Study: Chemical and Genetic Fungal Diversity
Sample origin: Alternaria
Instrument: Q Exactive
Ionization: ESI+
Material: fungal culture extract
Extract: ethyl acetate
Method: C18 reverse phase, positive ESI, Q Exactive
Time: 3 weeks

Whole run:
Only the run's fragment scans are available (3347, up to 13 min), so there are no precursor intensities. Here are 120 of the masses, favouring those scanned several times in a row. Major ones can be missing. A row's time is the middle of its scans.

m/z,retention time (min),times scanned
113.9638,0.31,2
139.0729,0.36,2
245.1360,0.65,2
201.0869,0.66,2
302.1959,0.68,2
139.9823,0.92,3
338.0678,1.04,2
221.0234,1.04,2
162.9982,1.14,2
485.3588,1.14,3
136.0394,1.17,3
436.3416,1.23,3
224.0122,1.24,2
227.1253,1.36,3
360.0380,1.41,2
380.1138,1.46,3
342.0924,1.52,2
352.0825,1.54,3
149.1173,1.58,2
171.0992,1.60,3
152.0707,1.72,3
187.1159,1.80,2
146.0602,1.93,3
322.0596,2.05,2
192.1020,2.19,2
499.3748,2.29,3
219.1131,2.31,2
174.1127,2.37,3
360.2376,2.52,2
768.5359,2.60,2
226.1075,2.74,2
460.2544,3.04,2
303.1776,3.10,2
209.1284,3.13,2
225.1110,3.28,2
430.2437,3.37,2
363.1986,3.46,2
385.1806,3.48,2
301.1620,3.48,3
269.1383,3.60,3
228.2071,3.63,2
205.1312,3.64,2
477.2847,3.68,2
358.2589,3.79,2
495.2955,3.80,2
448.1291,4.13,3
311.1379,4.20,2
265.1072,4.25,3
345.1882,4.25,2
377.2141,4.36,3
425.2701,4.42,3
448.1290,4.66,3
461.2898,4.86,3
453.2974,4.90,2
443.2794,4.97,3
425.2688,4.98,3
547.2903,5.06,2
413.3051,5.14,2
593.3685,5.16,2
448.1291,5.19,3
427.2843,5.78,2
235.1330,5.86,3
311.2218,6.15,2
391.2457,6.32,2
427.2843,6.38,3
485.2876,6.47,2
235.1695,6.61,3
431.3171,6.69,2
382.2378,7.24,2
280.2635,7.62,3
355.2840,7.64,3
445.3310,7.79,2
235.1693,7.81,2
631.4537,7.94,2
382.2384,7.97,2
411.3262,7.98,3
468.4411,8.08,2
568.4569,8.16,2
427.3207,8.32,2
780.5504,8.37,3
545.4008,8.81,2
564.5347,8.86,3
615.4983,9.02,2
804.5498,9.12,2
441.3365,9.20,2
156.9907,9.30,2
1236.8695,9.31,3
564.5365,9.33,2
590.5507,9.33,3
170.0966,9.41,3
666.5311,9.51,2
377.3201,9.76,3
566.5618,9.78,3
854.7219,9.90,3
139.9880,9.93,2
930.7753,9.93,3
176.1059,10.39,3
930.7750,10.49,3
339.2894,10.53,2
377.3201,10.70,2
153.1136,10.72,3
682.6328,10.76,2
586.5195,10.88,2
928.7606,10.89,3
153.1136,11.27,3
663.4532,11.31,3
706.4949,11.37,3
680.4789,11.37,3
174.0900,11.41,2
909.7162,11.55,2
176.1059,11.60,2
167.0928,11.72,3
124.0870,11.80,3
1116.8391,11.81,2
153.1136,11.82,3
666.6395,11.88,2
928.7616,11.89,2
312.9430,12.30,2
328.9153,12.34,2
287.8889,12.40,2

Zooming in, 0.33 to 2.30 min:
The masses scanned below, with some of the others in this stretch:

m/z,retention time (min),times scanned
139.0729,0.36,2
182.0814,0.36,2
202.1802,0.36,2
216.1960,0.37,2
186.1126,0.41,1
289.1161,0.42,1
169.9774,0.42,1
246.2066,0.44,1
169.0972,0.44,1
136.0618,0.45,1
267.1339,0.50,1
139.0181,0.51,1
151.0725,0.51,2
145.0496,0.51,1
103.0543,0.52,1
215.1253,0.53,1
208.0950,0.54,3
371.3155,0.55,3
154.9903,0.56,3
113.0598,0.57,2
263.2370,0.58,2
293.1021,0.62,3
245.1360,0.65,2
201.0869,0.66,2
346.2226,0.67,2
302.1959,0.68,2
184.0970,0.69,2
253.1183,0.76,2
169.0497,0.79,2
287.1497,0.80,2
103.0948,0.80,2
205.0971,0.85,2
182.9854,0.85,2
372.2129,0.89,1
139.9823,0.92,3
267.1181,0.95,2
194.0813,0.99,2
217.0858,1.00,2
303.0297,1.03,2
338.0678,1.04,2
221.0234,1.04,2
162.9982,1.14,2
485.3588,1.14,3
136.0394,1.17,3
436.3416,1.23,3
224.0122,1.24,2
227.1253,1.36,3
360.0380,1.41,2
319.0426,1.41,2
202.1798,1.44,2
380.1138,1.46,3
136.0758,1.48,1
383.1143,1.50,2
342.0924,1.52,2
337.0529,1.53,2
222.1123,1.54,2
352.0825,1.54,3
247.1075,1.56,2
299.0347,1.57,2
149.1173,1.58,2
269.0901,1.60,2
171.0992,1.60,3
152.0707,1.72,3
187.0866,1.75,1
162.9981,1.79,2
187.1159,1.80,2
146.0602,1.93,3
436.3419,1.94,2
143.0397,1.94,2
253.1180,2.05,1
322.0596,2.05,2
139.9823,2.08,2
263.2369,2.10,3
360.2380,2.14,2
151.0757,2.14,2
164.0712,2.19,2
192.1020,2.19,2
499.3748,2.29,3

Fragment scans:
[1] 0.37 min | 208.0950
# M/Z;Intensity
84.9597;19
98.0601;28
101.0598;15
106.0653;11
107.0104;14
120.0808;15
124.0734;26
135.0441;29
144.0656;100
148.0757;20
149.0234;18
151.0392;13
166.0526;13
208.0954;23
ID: Best ion formula, uncertain: C9H15NNaO3+. This ion alone may not settle the call. Estimated probability 0.76.
Peaks: 98.0601 C5H8NO+; 101.0598 C5H9O2+; 106.0653 C7H8N+; 107.0104 C4H4NaO2+; 120.0808 C8H10N+; 124.0734 C5H11NNaO+; 135.0441 C8H7O2+; 144.0656 C6H10NO3+; 148.0757 C9H10NO+; 208.0954 precursor

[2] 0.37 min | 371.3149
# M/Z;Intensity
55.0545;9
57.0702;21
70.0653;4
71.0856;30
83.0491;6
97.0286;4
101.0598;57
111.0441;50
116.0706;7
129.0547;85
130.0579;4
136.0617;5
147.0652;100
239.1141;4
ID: Level 3: C22H42O4 | [M+H]+ | Di(2-ethylhexyl) adipate or isomer | CCCCC(CC)COC(=O)CCCCC(=O)OCC(CC)CCCC.
Peaks: 55.0545 C4H7+; 57.0702 C4H9+; 71.0856 C5H11+; 83.0491 C5H7O+; 101.0598 C5H9O2+; 111.0441 C6H7O2+; 129.0547 C6H9O3+; 147.0652 C6H11O4+

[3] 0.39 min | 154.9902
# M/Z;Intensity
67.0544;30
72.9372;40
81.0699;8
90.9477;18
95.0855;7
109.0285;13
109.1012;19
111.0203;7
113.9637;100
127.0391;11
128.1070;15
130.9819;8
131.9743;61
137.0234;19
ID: Reads as iron adduct ion (FeC4H7N2O+). Estimated probability 0.95.

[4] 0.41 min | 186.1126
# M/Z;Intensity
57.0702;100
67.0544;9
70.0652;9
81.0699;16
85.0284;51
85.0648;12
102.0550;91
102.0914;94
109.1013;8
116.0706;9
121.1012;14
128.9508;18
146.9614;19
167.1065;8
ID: Ion C9H16NO3+, likely [M+H]+ of C9H15NO3; structure open. Estimated probability 0.83.
Peaks: 57.0702 C4H9+; 67.0544 C5H7+; 70.0652 C4H8N+; 81.0699 C6H9+; 85.0284 C4H5O2+; 85.0648 C5H9O+; 102.0550 C4H8NO2+; 102.0914 C5H12NO+; 109.1013 C8H13+; 116.0706 C5H10NO2+
Possible structures for C9H15NO3 [M+H]+ (probability): CC(=O)CC(=O)NC(=O)CC(C)C (in silico) (7%); 2-methyl-N-(3-oxobutanoyl)butanamide, CCC(C)C(=O)NC(=O)CC(C)=O (6%); N-(3-oxobutanoyl)pentanamide, CCCCC(=O)NC(=O)CC(C)=O (4%); none of these (83%)

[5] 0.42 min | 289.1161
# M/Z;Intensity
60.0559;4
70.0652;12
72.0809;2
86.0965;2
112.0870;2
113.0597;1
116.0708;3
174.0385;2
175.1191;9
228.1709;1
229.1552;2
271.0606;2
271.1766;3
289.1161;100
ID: Small ions: 116.0708 C5H10NO2+, 113.0597 C6H9O2+, 112.0870 C5H10N3+, 86.0965 C5H12N+, 72.0809 C4H10N+, 70.0652 C4H8N+.

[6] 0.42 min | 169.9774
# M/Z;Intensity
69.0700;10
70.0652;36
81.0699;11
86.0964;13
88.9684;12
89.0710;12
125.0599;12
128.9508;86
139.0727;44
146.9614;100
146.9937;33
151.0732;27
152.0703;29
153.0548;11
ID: Reads as iron adduct ion (FeC4H6N2O2+). This scan alone may not settle the call. Estimated probability 0.86.

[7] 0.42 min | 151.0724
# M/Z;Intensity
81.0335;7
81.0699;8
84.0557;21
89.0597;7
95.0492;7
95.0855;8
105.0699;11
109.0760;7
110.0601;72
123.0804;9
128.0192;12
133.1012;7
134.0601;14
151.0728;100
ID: Small ions: 110.0601 C6H8NO+, 109.0760 C6H9N2+, 95.0855 C7H11+, 95.0492 C6H7O+, 89.0597 C4H9O2+, 84.0557 C3H6N3+, 81.0699 C6H9+, 81.0335 C5H5O+.

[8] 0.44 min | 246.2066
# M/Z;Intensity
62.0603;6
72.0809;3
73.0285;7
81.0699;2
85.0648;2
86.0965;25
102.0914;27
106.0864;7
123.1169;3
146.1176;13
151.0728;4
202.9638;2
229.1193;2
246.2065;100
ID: Best ion formula, uncertain: C13H28NO3+. Estimated probability 0.81.
Peaks: 62.0603 C2H8NO+; 72.0809 C4H10N+; 73.0285 C3H5O2+; 81.0699 C6H9+; 85.0648 C5H9O+; 86.0965 C5H12N+; 102.0914 C5H12NO+; 106.0864 C4H12NO2+; 123.1169 C9H15+; 146.1176 C7H16NO2+; 246.2065 precursor
Possible structures for C13H27NO3 [M+H]+ (probability): CC1(C)CC(O)CC(C)(C)N1CCOCCO (in silico) (7%); CC(C)(O)CON1C(C)(C)CC(O)CC1(C)C (4%); none of these (89%)

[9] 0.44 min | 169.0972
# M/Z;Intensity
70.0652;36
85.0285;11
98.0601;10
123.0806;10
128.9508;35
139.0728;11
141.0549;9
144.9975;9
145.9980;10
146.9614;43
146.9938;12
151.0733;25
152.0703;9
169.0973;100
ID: The ion is C8H13N2O2+.

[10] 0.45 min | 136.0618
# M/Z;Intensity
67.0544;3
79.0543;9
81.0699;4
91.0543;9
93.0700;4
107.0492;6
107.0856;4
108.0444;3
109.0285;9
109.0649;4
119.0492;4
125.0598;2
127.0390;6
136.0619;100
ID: Best ion formula, uncertain: C5H6N5+.

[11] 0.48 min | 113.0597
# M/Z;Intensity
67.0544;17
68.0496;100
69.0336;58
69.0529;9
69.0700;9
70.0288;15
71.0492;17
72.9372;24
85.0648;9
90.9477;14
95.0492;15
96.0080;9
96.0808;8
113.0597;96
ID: The ion is C6H9O2+.

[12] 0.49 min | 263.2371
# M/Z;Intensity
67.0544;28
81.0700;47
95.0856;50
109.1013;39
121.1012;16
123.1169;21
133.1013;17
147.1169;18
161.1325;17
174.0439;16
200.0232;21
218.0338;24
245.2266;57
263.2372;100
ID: The ion is C18H31O+. Estimated probability 1.00.
Peaks: 67.0544 C5H7+; 81.0700 C6H9+; 95.0856 C7H11+; 109.1013 C8H13+; 123.1169 C9H15+; 133.1013 C10H13+; 147.1169 C11H15+; 161.1325 C12H17+; 245.2266 C18H29+; 263.2372 precursor

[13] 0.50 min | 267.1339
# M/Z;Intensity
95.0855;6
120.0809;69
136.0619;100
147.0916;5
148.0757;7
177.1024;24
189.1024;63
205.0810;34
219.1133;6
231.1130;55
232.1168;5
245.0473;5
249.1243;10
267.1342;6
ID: Ion C13H19N2O4+, likely [M+H]+ of C13H18N2O4; structure open. Estimated probability 0.97. Class: Benzene and substituted derivatives.
Peaks: 95.0855 C7H11+; 120.0809 C8H10N+; 147.0916 C9H11N2+; 148.0757 C9H10NO+; 177.1024 C10H13N2O+; 189.1024 C11H13N2O+; 219.1133 C12H15N2O2+; 231.1130 C13H15N2O2+; 249.1243 C13H17N2O3+; 267.1342 precursor
Possible structures for C13H18N2O4 [M+H]+ (probability): CC(=O)Nc1ccc(C(O)C(CO)NC(C)=O)cc1 (in silico) (18%); none of these (82%)

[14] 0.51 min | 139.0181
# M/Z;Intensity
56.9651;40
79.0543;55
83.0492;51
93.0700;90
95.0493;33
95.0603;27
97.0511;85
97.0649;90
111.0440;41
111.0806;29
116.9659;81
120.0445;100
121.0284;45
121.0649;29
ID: No confident match or formula.

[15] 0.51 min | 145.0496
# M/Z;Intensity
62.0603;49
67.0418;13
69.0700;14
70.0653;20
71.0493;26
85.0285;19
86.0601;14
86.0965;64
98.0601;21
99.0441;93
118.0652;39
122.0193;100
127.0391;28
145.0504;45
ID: Mass differences fit H2O to 127.0391, CH2O2 to 99.0441, C2H4O2 to 85.0285, C2H2O3 to 71.0493. Small ions: 127.0391 C6H7O3+, 99.0441 C5H7O2+, 85.0285 C4H5O2+, 71.0493 C4H7O+, 69.0700 C5H9+.

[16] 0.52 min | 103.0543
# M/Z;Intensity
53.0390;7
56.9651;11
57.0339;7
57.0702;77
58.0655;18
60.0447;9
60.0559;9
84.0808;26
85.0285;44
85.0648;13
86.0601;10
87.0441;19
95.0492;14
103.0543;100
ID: No confident match or formula.

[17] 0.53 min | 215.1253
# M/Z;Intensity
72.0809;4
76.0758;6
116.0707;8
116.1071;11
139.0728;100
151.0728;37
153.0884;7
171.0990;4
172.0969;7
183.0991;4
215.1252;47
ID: [M+H]+ of C7H14N6O2; best candidate, uncertain: 2-N,4-N-bis(methoxymethyl)-1,3,5-triazine-2,4,6-triamine, COCNc1nc(N)nc(NCOC)n1. Estimated probability 0.67. Class: Triazines.
Peaks: 76.0758 C3H10NO+; 183.0991 C6H11N6O+; 215.1252 precursor
Possible structures for C7H14N6O2 [M+H]+ (probability): 2-N,4-N-bis(methoxymethyl)-1,3,5-triazine-2,4,6-triamine, COCNc1nc(N)nc(NCOC)n1 (67%); 2-N,2-N-bis(methoxymethyl)-1,3,5-triazine-2,4,6-triamine, COCN(COC)c1nc(N)nc(N)n1 (10%); none of these (23%)

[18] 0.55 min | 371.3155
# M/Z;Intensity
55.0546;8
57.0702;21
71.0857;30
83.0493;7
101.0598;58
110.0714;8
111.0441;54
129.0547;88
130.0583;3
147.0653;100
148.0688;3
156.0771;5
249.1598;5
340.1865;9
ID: Neutral formula C22H42O4 ([M+H]+); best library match Di(2-ethylhexyl) adipate, SMILES CCCCC(CC)COC(=O)CCCCC(=O)OCC(CC)CCCC. A positional isomer or stereoisomer could give the same spectrum.
Peaks: 55.0546 C4H7+; 57.0702 C4H9+; 71.0857 C5H11+; 83.0493 C5H7O+; 101.0598 C5H9O2+; 111.0441 C6H7O2+; 129.0547 C6H9O3+; 147.0653 C6H11O4+

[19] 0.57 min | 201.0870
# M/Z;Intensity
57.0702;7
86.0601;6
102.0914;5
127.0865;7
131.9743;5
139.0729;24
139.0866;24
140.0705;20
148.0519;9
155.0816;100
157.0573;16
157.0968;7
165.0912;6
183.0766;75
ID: Ion C8H13N2O4+, likely [M+H]+ of C8H12N2O4; structure open. Estimated probability 0.75.
Peaks: 57.0702 C4H9+; 86.0601 C4H8NO+; 102.0914 C5H12NO+; 127.0865 C6H11N2O+; 139.0866 C7H11N2O+; 140.0705 C7H10NO2+; 155.0816 C7H11N2O2+; 157.0968 C7H13N2O2+; 183.0766 C8H11N2O3+

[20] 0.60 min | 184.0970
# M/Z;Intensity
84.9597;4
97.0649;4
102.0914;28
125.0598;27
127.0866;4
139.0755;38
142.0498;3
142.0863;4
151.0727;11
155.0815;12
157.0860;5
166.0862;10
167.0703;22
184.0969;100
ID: The ion is C9H14NO3+. Estimated probability 0.99.
Peaks: 97.0649 C6H9O+; 102.0914 C5H12NO+; 125.0598 C7H9O2+; 139.0755 C8H11O2+; 142.0498 C6H8NO3+; 142.0863 C7H12NO2+; 157.0860 C8H13O3+; 166.0862 C9H12NO2+; 167.0703 C9H11O3+; 184.0969 precursor

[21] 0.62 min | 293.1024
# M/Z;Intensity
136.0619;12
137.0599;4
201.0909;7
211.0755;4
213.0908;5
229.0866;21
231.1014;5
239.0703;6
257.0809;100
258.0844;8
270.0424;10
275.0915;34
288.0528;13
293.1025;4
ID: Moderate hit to Altenuene, C12=CC(O)C(O)CC1(C)OC(=O)c1c(O)cc(OC)cc12; C15H16O6 as [M+H]+. The formula is firmer than the structure.
Peaks: 201.0909 C13H13O2+; 211.0755 C14H11O2+; 213.0908 C14H13O2+; 229.0866 C14H13O3+; 231.1014 C14H15O3+; 239.0703 C15H11O3+; 257.0809 C15H13O4+; 275.0915 C15H15O5+; 293.1025 precursor

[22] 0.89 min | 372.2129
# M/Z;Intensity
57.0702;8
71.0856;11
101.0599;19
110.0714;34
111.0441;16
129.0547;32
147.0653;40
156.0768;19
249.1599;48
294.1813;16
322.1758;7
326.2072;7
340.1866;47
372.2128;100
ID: Ion C17H30N3O6+, likely [M+H]+ of C17H29N3O6; structure open. Estimated probability 0.74.
Peaks: 57.0702 C4H9+; 71.0856 C5H11+; 101.0599 C5H9O2+; 110.0714 C5H8N3+; 111.0441 C6H7O2+; 129.0547 C6H9O3+; 147.0653 C6H11O4+; 156.0768 C6H10N3O2+; 249.1599 C14H21N2O2+; 294.1813 C15H24N3O3+; 322.1758 C16H24N3O4+; 326.2072 C16H28N3O4+; 340.1866 C16H26N3O5+; 372.2128 precursor

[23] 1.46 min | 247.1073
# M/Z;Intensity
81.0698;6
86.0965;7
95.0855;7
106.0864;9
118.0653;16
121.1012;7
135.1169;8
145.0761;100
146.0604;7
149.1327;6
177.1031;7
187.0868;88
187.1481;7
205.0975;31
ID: Ion C13H15N2O3+, likely [M+H]+ of C13H14N2O3; structure open. Estimated probability 0.91.
Peaks: 81.0698 C6H9+; 95.0855 C7H11+; 118.0653 C8H8N+; 135.1169 C10H15+; 145.0761 C9H9N2+; 146.0604 C9H8NO+; 177.1031 C10H13N2O+; 187.0868 C11H11N2O+; 205.0975 C11H13N2O2+

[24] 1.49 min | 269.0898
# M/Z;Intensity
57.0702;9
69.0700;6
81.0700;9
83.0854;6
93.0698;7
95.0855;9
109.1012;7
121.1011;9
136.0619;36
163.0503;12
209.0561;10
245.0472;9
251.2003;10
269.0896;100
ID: Elutes with scan 23, and the two masses fit one molecule, C13H14N2O3, as [M+H]+ there and [M+Na]+ here. The ion is then C13H14N2NaO3+.
Peaks: 57.0702 C4H9+; 69.0700 C5H9+; 81.0700 C6H9+; 83.0854 C6H11+; 93.0698 C7H9+; 95.0855 C7H11+; 163.0503 C8H7N2O2+; 269.0896 precursor

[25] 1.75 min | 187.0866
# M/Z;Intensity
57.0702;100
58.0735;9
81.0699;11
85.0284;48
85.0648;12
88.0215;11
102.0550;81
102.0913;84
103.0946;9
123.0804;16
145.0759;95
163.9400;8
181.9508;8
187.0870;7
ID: The ion is C11H11N2O+. This ion alone may not settle the call.

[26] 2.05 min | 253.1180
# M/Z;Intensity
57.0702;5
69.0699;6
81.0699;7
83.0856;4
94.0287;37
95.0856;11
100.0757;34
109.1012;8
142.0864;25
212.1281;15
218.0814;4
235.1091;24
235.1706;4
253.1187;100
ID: Best ion formula, uncertain: C12H17N2O4+. The call may need more than this one scan. Estimated probability 0.72.
Peaks: 57.0702 C4H9+; 69.0699 C5H9+; 81.0699 C6H9+; 83.0856 C6H11+; 94.0287 C5H4NO+; 95.0856 C7H11+; 100.0757 C5H10NO+; 109.1012 C8H13+; 142.0864 C7H12NO2+; 218.0814 C12H12NO3+; 253.1187 precursor

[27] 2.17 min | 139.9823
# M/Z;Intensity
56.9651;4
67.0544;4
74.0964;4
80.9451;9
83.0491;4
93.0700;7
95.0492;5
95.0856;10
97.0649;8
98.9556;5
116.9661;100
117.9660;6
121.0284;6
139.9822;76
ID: Unassigned.

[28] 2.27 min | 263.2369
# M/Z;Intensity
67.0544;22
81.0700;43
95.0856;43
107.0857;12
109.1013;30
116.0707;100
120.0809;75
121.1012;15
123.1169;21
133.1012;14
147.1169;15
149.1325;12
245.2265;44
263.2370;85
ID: Mass differences fit H2O to 245.2265. Small ions: 149.1325 C11H17+, 147.1169 C11H15+, 133.1012 C10H13+, 123.1169 C9H15+, 109.1013 C8H13+, 107.0857 C8H11+, 95.0856 C7H11+, 81.0700 C6H9+, 67.0544 C5H7+.

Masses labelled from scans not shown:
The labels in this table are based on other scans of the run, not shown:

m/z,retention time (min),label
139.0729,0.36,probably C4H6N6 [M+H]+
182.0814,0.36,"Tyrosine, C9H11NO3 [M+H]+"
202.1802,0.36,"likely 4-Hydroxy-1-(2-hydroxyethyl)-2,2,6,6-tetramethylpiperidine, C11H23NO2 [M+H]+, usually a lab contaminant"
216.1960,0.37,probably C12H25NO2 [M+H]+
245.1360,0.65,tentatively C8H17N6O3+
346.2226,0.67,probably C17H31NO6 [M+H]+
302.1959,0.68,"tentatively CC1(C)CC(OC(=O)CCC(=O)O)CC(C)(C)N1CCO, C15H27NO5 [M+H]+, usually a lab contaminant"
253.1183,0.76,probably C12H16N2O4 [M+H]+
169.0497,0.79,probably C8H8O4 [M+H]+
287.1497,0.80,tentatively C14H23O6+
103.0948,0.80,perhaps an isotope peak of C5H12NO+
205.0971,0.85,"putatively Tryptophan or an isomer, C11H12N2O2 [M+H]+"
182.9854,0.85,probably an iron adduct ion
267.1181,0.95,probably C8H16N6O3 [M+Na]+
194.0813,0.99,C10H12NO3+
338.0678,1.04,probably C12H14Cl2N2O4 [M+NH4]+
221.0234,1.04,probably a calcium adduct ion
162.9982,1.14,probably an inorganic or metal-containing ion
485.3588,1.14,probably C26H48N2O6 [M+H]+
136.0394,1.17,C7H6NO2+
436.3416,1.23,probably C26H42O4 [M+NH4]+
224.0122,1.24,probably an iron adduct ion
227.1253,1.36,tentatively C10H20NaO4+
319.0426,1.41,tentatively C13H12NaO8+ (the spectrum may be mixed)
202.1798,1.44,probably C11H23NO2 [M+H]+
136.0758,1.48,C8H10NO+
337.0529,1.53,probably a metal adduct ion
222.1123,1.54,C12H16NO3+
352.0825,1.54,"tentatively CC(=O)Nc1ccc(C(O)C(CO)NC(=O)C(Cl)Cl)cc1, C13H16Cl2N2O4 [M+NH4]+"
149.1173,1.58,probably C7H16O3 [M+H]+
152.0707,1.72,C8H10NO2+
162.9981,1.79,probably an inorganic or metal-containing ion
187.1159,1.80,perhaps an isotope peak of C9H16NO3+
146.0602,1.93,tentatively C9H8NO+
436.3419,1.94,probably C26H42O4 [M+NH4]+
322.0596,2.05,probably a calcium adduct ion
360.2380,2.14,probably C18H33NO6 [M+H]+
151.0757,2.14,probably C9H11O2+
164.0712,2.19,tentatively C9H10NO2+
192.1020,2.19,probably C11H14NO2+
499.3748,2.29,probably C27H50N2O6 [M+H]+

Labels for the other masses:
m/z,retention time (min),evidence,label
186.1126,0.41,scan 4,probably C9H15NO3 [M+H]+
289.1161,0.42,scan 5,not assigned
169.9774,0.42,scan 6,probably an iron adduct ion
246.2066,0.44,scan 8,tentatively C13H28NO3+
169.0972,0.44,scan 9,probably C8H13N2O2+
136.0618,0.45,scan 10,tentatively C5H6N5+
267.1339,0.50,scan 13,probably C13H18N2O4 [M+H]+
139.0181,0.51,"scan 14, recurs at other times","not assigned (perhaps background, or a peak's tail)"
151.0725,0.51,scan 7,not assigned
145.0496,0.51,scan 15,not assigned
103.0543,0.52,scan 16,not assigned
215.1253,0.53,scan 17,"tentatively 2-N,4-N-bis(methoxymethyl)-1,3,5-triazine-2,4,6-triamine, C7H14N6O2 [M+H]+, usually a lab contaminant"
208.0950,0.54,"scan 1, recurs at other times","tentatively C9H15NNaO3+ (perhaps background, or a peak's tail)"
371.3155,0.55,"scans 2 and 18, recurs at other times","putatively Di(2-ethylhexyl) adipate, C22H42O4 [M+H]+, usually a lab contaminant (perhaps background, or a peak's tail)"
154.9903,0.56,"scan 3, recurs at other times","probably an iron adduct ion (perhaps background, or a peak's tail)"
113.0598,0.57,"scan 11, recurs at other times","probably C6H9O2+ (perhaps background, or a peak's tail)"
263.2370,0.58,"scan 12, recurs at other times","C18H31O+ (perhaps background, or a peak's tail)"
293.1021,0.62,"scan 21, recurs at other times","tentatively Altenuene or an isomer, C15H16O6 [M+H]+ (perhaps background, or a peak's tail)"
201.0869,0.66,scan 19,probably C8H12N2O4 [M+H]+
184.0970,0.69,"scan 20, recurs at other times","C9H14NO3+ (perhaps background, or a peak's tail)"
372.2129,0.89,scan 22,probably C17H29N3O6 [M+H]+
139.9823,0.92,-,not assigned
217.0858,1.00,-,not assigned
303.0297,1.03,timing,probably [M+H-H2O]+ of the molecule that gives 338.0678 (C12H14Cl2N2O4)
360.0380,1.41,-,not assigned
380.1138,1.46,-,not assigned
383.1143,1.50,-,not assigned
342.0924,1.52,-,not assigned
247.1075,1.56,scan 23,probably C13H14N2O3 [M+H]+
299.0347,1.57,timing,probably [M+H-2H2O]+ of the molecule that gives 352.0825 (tentatively CC(=O)Nc1ccc(C(O)C(CO)NC(=O)C(Cl)Cl)cc1)
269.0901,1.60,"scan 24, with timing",probably [M+Na]+ of the molecule that gives 247.1075 (C13H14N2O3)
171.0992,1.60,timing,probably [M+Na]+ of the molecule that gives 149.1173 (C7H16O3)
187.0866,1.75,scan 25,probably C11H11N2O+
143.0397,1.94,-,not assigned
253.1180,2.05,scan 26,tentatively C12H17N2O4+
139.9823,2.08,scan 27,not assigned
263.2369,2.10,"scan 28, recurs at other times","not assigned (perhaps background, or a peak's tail)"

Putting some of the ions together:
- At 1.04 min, 2 masses probably come from one molecule, C12H14Cl2N2O4: 338.0678 [M+NH4]+ and 303.0297 [M+H-H2O]+.
- At 1.54 min, 2 masses probably come from one molecule, tentatively CC(=O)Nc1ccc(C(O)C(CO)NC(=O)C(Cl)Cl)cc1 (C13H16Cl2N2O4): 352.0825 [M+NH4]+ and 299.0347 [M+H-2H2O]+.
- At 1.56 min, 2 masses probably come from one molecule, C13H14N2O3: 247.1075 [M+H]+ and 269.0901 [M+Na]+.
- At 1.58 min, 2 masses probably come from one molecule, C7H16O3: 149.1173 [M+H]+ and 171.0992 [M+Na]+.